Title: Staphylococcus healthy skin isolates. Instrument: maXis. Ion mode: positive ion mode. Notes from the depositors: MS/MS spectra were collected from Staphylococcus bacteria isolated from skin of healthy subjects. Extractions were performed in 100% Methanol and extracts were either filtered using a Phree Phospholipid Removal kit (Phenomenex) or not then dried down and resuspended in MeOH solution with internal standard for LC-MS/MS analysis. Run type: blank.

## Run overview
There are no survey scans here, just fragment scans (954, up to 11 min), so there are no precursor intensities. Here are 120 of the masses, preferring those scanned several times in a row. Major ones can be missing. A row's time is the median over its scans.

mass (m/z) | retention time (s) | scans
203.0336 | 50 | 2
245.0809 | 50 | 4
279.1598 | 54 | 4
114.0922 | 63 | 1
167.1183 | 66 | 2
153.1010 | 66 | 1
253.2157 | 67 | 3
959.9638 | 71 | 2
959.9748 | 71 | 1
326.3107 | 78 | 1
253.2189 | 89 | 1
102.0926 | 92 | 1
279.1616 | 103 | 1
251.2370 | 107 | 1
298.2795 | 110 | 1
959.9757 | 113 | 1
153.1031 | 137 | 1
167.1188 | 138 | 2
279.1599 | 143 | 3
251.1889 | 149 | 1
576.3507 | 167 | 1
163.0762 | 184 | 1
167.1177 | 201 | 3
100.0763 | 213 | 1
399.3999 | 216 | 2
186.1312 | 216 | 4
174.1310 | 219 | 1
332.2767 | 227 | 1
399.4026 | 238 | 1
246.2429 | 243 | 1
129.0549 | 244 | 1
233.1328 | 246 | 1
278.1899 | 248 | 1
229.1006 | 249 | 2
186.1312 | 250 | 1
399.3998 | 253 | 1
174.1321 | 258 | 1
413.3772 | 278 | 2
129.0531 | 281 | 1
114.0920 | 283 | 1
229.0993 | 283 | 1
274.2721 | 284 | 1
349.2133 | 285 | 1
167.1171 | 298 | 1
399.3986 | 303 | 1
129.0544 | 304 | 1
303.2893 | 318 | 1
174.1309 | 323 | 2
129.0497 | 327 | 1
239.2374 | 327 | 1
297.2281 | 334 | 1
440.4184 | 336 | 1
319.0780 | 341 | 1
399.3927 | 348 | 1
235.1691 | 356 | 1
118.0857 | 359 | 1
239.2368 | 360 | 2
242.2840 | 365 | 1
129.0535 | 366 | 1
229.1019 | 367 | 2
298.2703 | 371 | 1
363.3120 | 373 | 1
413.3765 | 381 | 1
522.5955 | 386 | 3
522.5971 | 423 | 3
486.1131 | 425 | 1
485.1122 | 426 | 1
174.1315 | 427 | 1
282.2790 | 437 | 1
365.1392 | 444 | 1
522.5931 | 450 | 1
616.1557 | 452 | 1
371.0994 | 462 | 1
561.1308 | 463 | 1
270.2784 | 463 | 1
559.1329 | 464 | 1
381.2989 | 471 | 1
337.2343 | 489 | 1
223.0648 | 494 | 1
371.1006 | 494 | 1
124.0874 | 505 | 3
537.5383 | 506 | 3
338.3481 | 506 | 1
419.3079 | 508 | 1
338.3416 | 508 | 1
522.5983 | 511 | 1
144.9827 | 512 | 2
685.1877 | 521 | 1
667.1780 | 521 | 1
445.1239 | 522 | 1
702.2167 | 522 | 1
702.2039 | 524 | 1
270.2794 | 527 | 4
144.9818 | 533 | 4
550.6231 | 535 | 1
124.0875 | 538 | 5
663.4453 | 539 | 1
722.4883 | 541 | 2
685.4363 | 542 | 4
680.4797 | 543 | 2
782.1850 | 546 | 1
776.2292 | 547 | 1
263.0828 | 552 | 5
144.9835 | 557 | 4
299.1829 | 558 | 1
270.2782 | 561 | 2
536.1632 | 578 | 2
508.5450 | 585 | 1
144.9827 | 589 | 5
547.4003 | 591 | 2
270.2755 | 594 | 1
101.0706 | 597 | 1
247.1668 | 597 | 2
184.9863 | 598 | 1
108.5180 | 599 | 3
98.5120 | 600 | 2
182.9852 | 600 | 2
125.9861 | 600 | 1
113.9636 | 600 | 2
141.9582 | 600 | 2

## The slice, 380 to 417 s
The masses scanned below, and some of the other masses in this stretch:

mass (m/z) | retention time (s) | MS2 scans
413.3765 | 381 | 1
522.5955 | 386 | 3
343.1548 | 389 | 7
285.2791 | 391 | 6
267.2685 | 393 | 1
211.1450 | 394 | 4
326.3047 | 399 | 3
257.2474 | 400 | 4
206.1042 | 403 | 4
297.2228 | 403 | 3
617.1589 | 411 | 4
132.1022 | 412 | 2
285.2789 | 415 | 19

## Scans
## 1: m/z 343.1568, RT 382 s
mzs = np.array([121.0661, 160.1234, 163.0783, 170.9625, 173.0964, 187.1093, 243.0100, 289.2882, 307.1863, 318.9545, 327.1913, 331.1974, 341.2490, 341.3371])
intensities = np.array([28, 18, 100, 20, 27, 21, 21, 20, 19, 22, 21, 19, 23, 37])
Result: Ion formula probably C20H23O5+. A better scan would help confirm this. Some main peaks are unassigned, so the spectrum may be mixed.

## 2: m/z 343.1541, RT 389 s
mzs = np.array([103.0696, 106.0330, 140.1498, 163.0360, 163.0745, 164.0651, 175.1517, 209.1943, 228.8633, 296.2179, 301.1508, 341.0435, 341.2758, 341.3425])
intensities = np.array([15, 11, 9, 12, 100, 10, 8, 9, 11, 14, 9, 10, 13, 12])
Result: [M+H]+ of C20H22O5; best candidate, uncertain: Di(propylene glycol) dibenzoate, CC(COCC(C)OC(=O)c1ccccc1)OC(=O)c1ccccc1. A better scan would help confirm this.
Structure candidates for C20H22O5 [M+H]+, most likely first:
Di(propylene glycol) dibenzoate, CC(COCC(C)OC(=O)c1ccccc1)OC(=O)c1ccccc1, p=53%
none of these, p=47%
Fragment ions:
163.0745: C10H11O2+

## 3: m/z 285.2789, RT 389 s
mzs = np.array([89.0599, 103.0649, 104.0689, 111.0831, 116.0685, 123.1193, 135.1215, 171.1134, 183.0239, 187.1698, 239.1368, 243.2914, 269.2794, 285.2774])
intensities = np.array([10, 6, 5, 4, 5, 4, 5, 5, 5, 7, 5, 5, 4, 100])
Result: Ion formula probably C18H37O2+.

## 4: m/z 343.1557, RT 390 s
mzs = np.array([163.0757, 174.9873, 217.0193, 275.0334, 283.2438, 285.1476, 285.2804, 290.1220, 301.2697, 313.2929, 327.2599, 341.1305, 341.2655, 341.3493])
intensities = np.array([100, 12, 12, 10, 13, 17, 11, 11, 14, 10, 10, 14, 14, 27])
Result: [M+H]+ of C20H22O5; best candidate, uncertain: Di(propylene glycol) dibenzoate, CC(COCC(C)OC(=O)c1ccccc1)OC(=O)c1ccccc1. Some main peaks are unassigned, so the spectrum may be mixed.

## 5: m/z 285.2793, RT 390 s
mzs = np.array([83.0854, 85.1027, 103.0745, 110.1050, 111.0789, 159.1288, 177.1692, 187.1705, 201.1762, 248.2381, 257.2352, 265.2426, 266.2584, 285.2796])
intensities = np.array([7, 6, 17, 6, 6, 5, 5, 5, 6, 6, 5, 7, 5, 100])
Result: Likely formula C18H36O2 ([M+H]+, ion C18H37O2+).

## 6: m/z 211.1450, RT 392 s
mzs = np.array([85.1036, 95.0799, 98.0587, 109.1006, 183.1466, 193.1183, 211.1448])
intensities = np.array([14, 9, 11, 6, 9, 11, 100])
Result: Ion formula C11H19N2O2+; adduct and structure open. A better scan would help confirm this.

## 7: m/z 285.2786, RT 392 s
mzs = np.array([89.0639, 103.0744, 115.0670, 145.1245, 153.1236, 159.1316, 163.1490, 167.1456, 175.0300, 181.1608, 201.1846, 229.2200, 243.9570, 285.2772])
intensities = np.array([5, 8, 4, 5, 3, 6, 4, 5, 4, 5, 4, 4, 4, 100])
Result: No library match. No formula scored well.

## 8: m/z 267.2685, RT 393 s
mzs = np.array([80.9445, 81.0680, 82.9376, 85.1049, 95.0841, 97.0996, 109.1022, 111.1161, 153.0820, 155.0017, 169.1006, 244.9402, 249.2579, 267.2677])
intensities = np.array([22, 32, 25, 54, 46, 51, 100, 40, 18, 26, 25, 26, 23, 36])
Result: Ion formula C18H35O+; adduct and structure open.
Fragment ions:
267.2677: C18H35O+ (precursor)
249.2579: C18H33+ (loss of H2O)
111.1161: C8H15+
109.1022: C8H13+
97.0996: C7H13+
95.0841: C7H11+
81.0680: C6H9+

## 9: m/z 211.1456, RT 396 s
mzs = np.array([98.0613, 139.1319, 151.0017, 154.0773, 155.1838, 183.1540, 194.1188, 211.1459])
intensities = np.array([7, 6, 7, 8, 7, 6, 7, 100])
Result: Ion formula probably C11H19N2O2+. A better scan would help confirm this.

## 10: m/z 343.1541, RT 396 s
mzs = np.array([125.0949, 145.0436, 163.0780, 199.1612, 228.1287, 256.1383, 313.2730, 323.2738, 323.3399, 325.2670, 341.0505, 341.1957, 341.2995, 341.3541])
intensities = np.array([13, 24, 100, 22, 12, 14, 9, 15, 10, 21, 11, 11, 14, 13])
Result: Ion formula probably C20H23O5+. A better scan would help confirm this. Some main peaks are unassigned, so the spectrum may be mixed.

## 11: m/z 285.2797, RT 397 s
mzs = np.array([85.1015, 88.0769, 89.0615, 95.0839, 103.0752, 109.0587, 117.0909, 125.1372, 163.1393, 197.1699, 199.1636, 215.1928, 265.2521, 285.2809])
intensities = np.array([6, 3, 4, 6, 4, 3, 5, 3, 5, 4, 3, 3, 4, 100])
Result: Ion formula probably C18H37O2+.

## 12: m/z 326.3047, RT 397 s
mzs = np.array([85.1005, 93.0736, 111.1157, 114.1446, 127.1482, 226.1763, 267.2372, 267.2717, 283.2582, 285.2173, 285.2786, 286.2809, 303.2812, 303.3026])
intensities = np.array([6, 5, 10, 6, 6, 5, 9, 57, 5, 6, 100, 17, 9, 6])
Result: Ion formula C20H40NO2+; adduct and structure open.
Fragment ions:
285.2786: C18H37O2+ (loss of C2H3N)
127.1482: C9H19+
111.1157: C8H15+
85.1005: C6H13+

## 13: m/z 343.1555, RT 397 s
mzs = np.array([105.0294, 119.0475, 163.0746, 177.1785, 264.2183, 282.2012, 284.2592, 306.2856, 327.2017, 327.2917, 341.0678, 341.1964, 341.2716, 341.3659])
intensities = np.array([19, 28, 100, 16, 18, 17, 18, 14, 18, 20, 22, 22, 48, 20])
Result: Ion formula probably C20H23O5+. A better scan would help confirm this. Some main peaks are unassigned, so the spectrum may be mixed.

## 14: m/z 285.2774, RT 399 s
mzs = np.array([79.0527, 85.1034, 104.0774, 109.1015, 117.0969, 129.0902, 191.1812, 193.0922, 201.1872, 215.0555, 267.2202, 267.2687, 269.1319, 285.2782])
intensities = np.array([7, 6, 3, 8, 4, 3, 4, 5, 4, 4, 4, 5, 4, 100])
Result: Ion formula probably C18H37O2+.

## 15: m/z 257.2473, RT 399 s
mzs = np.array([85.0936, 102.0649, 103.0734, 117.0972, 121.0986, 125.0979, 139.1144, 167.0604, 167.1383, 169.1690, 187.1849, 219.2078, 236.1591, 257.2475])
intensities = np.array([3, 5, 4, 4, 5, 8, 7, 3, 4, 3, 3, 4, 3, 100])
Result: Ion formula probably C16H33O2+.

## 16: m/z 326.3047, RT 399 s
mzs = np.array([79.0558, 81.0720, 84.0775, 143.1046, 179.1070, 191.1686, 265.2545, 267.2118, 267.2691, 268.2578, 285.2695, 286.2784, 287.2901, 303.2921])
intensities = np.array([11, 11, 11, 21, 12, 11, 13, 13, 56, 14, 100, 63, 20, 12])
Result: Ion formula probably C20H40NO2+. Some main peaks are unassigned, so the spectrum may be mixed.

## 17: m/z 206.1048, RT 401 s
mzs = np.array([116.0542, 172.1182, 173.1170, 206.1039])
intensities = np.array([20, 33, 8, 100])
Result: Ion formula C9H20NS2+; adduct and structure open. A better scan would help confirm this.

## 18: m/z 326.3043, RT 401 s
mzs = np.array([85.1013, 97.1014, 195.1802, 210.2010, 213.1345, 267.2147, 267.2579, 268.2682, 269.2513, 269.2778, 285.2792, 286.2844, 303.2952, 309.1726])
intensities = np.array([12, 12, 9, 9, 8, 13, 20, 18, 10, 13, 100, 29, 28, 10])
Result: Ion formula C20H40NO2+; adduct and structure open.
Fragment ions:
285.2792: C18H37O2+ (loss of C2H3N)
97.1014: C7H13+
85.1013: C6H13+

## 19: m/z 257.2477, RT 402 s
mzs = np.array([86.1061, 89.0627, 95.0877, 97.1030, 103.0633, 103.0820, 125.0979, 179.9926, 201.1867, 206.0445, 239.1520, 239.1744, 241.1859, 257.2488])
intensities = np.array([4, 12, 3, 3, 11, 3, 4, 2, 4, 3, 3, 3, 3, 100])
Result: Ion formula probably C16H33O2+.

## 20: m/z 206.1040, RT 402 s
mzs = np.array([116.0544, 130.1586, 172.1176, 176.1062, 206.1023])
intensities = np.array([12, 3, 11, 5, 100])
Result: [M+H]+ of C9H19NS2; a weak lead is dibutyldithiocarbamic acid, CCCCN(CCCC)C(=S)S or something close to it.

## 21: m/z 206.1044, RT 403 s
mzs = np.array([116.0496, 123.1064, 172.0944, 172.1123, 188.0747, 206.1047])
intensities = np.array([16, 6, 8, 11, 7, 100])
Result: Ion formula C9H20NS2+; adduct and structure open. A better scan would help confirm this.

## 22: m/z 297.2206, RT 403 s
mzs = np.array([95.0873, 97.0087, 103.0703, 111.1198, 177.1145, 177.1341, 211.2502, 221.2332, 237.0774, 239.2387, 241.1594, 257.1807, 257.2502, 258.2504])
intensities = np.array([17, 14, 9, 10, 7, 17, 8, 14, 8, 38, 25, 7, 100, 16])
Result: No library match. No formula scored well. Mass differences fit C4H8 to 241.1594.

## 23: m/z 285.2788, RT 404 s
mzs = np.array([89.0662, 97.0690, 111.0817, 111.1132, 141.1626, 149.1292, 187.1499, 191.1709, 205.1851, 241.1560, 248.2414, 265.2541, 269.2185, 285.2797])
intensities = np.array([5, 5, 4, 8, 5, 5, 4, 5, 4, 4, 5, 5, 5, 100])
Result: Ion formula probably C18H37O2+. A better scan would help confirm this.

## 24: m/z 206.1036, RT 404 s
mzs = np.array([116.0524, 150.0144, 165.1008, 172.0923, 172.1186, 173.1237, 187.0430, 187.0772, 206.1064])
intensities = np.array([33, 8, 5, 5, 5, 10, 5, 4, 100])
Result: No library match. Tentative formulas, best first: C9H20NS2+, score 0.12.

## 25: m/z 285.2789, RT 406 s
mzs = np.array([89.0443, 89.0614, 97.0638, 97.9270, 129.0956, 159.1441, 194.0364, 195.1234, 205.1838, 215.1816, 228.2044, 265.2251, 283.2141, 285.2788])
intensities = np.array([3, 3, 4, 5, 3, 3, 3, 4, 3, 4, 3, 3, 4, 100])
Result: Ion formula probably C18H37O2+. A better scan would help confirm this.

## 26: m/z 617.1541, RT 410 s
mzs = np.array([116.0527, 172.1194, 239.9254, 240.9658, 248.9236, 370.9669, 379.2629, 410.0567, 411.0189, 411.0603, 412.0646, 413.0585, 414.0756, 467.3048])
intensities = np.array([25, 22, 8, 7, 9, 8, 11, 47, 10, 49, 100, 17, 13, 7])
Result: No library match. No formula scored well. Mass differences fit C8H13NO5 to 414.0756.

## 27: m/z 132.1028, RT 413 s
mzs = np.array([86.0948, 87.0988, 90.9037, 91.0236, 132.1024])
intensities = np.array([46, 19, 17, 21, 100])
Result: Likely formula C6H13NO2 ([M+H]+, ion C6H14NO2+).

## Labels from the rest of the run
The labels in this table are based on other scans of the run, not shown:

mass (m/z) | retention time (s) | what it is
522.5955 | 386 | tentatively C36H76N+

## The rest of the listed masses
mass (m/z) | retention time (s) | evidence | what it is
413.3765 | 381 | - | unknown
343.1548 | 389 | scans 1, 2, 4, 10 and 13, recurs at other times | tentatively Di(propylene glycol) dibenzoate, C20H22O5 [M+H]+, usually a lab contaminant (perhaps background, or a peak's tail)
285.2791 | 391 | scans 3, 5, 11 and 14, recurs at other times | probably C18H36O2 [M+H]+ (perhaps background, or a peak's tail)
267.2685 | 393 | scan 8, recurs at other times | C18H35O+ (perhaps background, or a peak's tail)
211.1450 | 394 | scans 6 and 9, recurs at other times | probably C11H19N2O2+ (perhaps background, or a peak's tail)
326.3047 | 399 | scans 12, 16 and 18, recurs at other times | C20H40NO2+ (perhaps background, or a peak's tail)
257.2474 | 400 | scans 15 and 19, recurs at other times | tentatively C16H33O2+ (perhaps background, or a peak's tail)
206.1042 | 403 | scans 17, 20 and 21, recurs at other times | tentatively dibutyldithiocarbamic acid or an isomer, C9H19NS2 [M+H]+ (perhaps background, or a peak's tail)
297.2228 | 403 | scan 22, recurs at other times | unknown (perhaps background, or a peak's tail)
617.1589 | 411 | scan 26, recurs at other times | unknown (perhaps background, or a peak's tail)
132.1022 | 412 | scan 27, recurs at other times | probably C6H13NO2 [M+H]+ (perhaps background, or a peak's tail)
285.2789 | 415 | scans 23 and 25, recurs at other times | tentatively C18H37O2+ (perhaps background, or a peak's tail)